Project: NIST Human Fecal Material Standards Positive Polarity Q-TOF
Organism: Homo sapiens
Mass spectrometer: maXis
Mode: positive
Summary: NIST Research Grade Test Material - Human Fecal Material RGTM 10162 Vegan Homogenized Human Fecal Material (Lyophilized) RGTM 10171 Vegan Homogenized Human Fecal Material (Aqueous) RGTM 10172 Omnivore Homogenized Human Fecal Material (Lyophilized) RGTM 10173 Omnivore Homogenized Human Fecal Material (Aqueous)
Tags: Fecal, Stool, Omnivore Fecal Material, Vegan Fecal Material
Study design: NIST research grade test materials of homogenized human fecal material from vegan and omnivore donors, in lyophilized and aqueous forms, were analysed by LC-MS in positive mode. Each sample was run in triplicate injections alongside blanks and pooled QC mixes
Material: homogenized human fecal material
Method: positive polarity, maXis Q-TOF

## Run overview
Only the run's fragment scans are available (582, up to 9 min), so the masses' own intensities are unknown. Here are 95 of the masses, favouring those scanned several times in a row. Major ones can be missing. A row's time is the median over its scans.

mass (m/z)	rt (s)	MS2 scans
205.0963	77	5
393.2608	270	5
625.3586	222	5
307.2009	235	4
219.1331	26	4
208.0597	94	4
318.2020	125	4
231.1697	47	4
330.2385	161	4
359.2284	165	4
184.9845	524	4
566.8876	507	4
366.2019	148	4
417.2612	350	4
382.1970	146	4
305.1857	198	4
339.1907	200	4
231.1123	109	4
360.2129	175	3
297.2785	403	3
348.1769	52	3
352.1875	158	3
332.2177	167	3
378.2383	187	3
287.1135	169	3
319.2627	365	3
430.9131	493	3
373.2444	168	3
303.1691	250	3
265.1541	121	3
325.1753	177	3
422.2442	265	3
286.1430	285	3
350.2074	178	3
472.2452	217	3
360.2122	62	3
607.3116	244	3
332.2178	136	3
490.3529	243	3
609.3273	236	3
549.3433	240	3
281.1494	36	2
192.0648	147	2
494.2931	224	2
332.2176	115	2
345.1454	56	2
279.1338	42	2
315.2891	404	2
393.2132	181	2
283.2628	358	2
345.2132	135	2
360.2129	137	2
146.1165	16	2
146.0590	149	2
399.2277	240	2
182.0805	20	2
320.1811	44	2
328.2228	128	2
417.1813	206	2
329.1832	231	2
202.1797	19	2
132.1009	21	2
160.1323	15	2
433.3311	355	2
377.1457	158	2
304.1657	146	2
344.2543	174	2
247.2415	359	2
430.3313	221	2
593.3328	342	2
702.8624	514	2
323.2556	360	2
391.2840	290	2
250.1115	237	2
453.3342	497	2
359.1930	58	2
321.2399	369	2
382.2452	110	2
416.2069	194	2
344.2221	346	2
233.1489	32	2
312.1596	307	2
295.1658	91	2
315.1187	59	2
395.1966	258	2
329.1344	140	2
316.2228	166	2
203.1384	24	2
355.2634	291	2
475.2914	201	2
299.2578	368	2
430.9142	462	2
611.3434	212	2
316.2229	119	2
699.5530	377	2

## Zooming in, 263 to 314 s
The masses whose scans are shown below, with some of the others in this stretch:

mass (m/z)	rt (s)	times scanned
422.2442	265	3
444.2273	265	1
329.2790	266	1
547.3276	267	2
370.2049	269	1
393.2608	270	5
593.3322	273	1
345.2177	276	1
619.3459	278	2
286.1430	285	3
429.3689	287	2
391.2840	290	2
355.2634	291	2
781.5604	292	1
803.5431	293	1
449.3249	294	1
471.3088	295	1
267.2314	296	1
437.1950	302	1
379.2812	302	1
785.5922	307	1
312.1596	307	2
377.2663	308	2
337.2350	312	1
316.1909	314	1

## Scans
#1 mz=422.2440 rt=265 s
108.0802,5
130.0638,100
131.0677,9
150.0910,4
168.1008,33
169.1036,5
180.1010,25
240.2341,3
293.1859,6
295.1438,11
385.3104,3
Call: Likely formula C25H31N3O3 ([M+H]+, ion C25H32N3O3+). Estimated probability 0.89.
Fragment ions: 180.1010 C10H14NO2+; 168.1008 C9H14NO2+; 150.0910 C9H12NO+; 130.0638 C9H8N+; 108.0802 C7H10N+

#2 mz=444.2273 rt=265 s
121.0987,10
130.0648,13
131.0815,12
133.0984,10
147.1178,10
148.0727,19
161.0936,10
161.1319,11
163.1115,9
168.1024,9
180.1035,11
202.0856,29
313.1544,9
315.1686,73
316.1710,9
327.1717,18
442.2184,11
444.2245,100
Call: Elutes with scan 1, and the two masses fit one molecule, C25H31N3O3, as [M+H]+ there and [M+Na]+ here. The ion is then C25H31N3NaO3+.
Fragment ions: 444.2245 C25H31N3NaO3+ precursor; 327.1717 C24H23O+; 313.1544 C21H22NaO+; 202.0856 C12H12NO2+; 161.1319 C12H17+; 161.0936 C9H11N3+•; 148.0727 C7H11NNaO+; 130.0648 C9H8N+

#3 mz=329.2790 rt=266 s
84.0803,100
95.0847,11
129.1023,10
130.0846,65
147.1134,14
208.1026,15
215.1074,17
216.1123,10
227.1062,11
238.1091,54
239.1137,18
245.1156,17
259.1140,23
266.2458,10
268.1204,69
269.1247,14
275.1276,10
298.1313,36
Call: Likely Lys-C12:0, CCCCCCCCCCCC(=O)NC(CCCCN)C(=O)O or a close isomer (C18H36N2O3, [M+H]+). Much of the strong signal is not assigned to this ion.

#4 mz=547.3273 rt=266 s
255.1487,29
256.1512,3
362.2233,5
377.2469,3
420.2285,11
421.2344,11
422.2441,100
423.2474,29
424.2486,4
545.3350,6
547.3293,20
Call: Likely formula C32H42N4O4 ([M+H]+, ion C32H43N4O4+). Estimated probability 0.79. Likely class: Tetrapyrroles and derivatives.
Fragment ions: 547.3293 C32H43N4O4+ precursor; 422.2441 C30H32NO+; 421.2344 C27H33O4+; 420.2285 C30H30NO+

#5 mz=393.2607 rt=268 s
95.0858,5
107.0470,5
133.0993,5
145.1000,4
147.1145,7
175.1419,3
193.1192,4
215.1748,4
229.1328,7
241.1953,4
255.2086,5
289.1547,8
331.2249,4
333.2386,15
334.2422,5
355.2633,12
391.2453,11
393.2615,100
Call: Best ion formula, uncertain: C23H37O5+. This scan alone may not settle the call.

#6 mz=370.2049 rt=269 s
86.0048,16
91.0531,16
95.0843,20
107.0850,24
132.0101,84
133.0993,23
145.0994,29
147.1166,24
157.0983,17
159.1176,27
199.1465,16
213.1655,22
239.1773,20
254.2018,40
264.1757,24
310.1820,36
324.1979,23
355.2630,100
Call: Best ion formula, uncertain: C19H32NO4S+. Estimated probability 0.61.
Fragment ions: 324.1979 C18H30NO2S+ (CH2O2 lost); 310.1820 C17H28NO2S+ (C2H4O2 lost); 264.1757 C16H26NS+; 239.1773 C18H23+; 213.1655 C13H25S+; 199.1465 C15H19+; 147.1166 C11H15+; 145.0994 C11H13+; 133.0993 C10H13+; 132.0101 C4H6NO2S+; 107.0850 C8H11+; 95.0843 C7H11+; 91.0531 C7H7+; 86.0048 C3H4NS+

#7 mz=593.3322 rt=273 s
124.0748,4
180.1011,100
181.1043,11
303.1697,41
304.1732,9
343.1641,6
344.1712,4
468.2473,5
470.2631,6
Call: Tentatively Urobilinogen, CCC1=C(C)C(Cc2[nH]c(Cc3[nH]c(CC4NC(=O)C(C)=C4CC)c(C)c3CCC(=O)O)c(CCC(=O)O)c2C)NC1=O (C33H44N4O6, [M+H]+). Estimated probability 0.65. Likely class: Tetrapyrroles and derivatives.
Candidates for C33H44N4O6 [M+H]+, with the chance of each: Urobilinogen, CCC1=C(C)C(Cc2[nH]c(Cc3[nH]c(CC4NC(=O)C(C)=C4CC)c(C)c3CCC(=O)O)c(CCC(=O)O)c2C)NC1=O, p=0.65; CCC1=C(C)C(Cc2[nH]c(Cc3[nH]c(CC4NC(=O)C(CC)=C4C)c(C)c3CCC(=O)O)c(CCC(=O)O)c2C)NC1=O, p=0.06; not listed, p=0.29
Fragment ions: 343.1641 C19H23N2O4+; 303.1697 C20H21N3+•; 180.1011 C10H14NO2+; 124.0748 C7H10NO+

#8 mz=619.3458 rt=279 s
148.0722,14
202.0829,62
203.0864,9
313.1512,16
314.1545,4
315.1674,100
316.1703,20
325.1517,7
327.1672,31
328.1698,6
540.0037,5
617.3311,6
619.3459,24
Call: Likely Stercobilinogen, CCC1C(=O)NC(Cc2[nH]c(Cc3[nH]c(CC4NC(=O)C(C)C4CC)c(C)c3CCC(=O)O)c(CCC(=O)O)c2C)C1C (C33H48N4O6, [M+Na]+). Estimated probability 0.71.
Candidates for C33H48N4O6 [M+Na]+, with the chance of each: Stercobilinogen, CCC1C(=O)NC(Cc2[nH]c(Cc3[nH]c(CC4NC(=O)C(C)C4CC)c(C)c3CCC(=O)O)c(CCC(=O)O)c2C)C1C, p=0.71; not listed, p=0.29
Fragment ions: 619.3459 C33H48N4NaO6+ precursor; 327.1672 C19H23N2O3+; 325.1517 C19H21N2O3+; 315.1674 C18H23N2O3+; 202.0829 C10H13NNaO2+; 148.0722 C7H11NNaO+

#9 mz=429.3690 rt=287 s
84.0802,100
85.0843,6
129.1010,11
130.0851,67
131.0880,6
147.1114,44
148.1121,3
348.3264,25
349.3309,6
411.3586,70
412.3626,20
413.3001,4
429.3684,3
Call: Tentatively 6-amino-2-(12-hydroxyoctadecanoylamino)hexanoic acid, CCCCCCC(O)CCCCCCCCCCC(=O)NC(CCCCN)C(=O)O or a related isomer (C24H48N2O4, [M+H]+). Estimated probability 0.52. Likely class: Carboxylic acids and derivatives.
Candidates for C24H48N2O4 [M+H]+, with the chance of each: 6-amino-2-(12-hydroxyoctadecanoylamino)hexanoic acid, CCCCCCC(O)CCCCCCCCCCC(=O)NC(CCCCN)C(=O)O, p=0.26; CCCCCCC(O)CCCCCCCCCCC(=O)NCCCCC(N)C(=O)O (in silico), p=0.03; not listed, p=0.71
Fragment ions: 429.3684 C24H49N2O4+ precursor; 147.1114 C6H15N2O2+; 130.0851 C6H12NO2+; 129.1010 C6H13N2O+; 84.0802 C5H10N+

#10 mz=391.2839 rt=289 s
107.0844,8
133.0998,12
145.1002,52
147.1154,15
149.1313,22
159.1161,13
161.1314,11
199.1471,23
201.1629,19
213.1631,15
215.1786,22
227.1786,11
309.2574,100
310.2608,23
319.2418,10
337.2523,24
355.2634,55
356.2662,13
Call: The ion is C24H39O4+.

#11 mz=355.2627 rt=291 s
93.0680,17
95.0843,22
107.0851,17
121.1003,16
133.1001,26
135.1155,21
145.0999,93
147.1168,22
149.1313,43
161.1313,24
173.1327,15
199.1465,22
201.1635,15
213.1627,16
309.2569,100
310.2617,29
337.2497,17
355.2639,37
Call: The ion is C24H35O2+. Estimated probability 1.00. Likely class: Steroids and steroid derivatives. May be an in-source fragment.
Fragment ions: 355.2639 C24H35O2+ precursor; 337.2497 C24H33O+ (H2O lost); 213.1627 C16H21+; 199.1465 C15H19+; 161.1313 C12H17+; 149.1313 C11H17+; 145.0999 C11H13+; 135.1155 C10H15+; 133.1001 C10H13+; 121.1003 C9H13+; 107.0851 C8H11+; 95.0843 C7H11+

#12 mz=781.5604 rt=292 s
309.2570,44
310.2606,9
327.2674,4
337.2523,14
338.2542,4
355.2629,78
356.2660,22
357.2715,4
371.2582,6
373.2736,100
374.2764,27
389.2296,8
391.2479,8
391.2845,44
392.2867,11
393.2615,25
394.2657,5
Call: Best ion formula, uncertain: C48H77O8+. This ion alone may not settle the call.

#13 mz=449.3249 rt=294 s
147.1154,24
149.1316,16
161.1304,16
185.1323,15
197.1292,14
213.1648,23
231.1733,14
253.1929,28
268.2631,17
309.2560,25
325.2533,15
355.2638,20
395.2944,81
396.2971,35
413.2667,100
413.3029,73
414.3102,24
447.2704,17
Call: Best ion formula, uncertain: C27H45O5+. This ion alone may not settle the call.

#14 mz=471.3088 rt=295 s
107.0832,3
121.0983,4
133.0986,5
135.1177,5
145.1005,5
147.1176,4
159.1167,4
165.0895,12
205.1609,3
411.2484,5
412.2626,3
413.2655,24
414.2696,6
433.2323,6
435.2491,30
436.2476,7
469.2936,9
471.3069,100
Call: Best ion formula, uncertain: C27H44NaO5+. This ion alone may not settle the call.

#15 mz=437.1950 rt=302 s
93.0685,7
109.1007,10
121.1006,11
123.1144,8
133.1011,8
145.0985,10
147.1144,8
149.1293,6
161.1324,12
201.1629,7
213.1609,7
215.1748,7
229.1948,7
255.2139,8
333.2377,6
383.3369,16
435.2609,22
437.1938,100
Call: Fragments with one fitting formula: 121.1006 C9H13+, 109.1007 C8H13+, 93.0685 C7H9+.

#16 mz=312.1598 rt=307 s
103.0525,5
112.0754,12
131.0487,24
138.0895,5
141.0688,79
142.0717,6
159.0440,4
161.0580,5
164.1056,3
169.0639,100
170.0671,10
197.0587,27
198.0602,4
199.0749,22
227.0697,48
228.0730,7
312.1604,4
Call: Likely Piperettine, O=C(C=CC=CC=Cc1ccc2c(c1)OCO2)N1CCCCC1 (C19H21NO3, [M+H]+). Estimated probability 0.71. Likely class: Benzodioxoles.
Candidates for C19H21NO3 [M+H]+, with the chance of each: Piperettine, O=C(C=CC=CC=Cc1ccc2c(c1)OCO2)N1CCCCC1, p=0.71; not listed, p=0.29
Fragment ions: 312.1604 C19H22NO3+ precursor; 197.0587 C13H9O2+; 169.0639 C12H9O+; 161.0580 C10H9O2+; 141.0688 C11H9+; 138.0895 C8H12NO+ (piece *C=CC(=O)N1CCCCC1); 131.0487 C9H7O+; 112.0754 C6H10NO+ (piece *C(=O)N1CCCCC1); 103.0525 C8H7+

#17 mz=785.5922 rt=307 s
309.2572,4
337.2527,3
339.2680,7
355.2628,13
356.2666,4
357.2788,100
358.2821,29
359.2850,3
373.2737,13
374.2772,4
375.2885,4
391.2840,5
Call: The ion is C48H81O8+. This ion alone may not settle the call.

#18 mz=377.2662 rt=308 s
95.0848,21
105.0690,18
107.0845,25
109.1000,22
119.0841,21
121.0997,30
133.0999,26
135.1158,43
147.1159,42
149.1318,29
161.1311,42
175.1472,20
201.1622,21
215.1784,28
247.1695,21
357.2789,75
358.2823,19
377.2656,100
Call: Best ion formula, uncertain: C23H37O4+. Estimated probability 0.79.
Fragment ions: 377.2656 C23H37O4+ precursor; 215.1784 C16H23+; 201.1622 C15H21+; 175.1472 C13H19+; 161.1311 C12H17+; 149.1318 C11H17+; 147.1159 C11H15+; 135.1158 C10H15+; 133.0999 C10H13+; 121.0997 C9H13+; 119.0841 C9H11+; 109.1000 C8H13+; 107.0845 C8H11+; 105.0690 C8H9+; 95.0848 C7H11+

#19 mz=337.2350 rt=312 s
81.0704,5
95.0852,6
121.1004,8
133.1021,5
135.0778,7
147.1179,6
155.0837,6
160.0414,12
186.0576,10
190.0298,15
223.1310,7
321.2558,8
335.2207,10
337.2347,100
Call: Best ion formula, uncertain: C20H33O4+.

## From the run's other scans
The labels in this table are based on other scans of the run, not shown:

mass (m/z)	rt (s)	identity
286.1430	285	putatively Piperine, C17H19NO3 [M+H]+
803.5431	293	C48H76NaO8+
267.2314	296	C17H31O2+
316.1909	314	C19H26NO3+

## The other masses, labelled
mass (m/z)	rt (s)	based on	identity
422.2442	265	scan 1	probably C25H31N3O3 [M+H]+
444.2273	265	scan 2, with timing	probably [M+Na]+ of the molecule that gives 422.2442 (C25H31N3O3)
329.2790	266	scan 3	likely Lys-C12:0 or an isomer, C18H36N2O3 [M+H]+ (the spectrum may be mixed)
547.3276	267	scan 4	probably C32H42N4O4 [M+H]+
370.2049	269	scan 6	tentatively C19H32NO4S+
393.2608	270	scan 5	tentatively C23H37O5+
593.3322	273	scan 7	tentatively Urobilinogen, C33H44N4O6 [M+H]+
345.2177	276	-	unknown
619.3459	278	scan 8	likely Stercobilinogen, C33H48N4O6 [M+Na]+
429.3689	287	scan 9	tentatively 6-amino-2-(12-hydroxyoctadecanoylamino)hexanoic acid or an isomer, C24H48N2O4 [M+H]+
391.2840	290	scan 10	probably C24H39O4+
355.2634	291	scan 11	C24H35O2+
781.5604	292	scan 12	tentatively C48H77O8+
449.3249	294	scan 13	tentatively C27H45O5+
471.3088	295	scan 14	tentatively C27H44NaO5+
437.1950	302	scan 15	unknown
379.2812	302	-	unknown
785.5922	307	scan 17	probably C48H81O8+
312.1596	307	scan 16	likely Piperettine, C19H21NO3 [M+H]+
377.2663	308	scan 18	tentatively C23H37O4+
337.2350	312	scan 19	tentatively C20H33O4+

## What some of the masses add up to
- At 265 s, 2 masses probably come from one molecule, C25H31N3O3: 422.2442 [M+H]+ and 444.2273 [M+Na]+.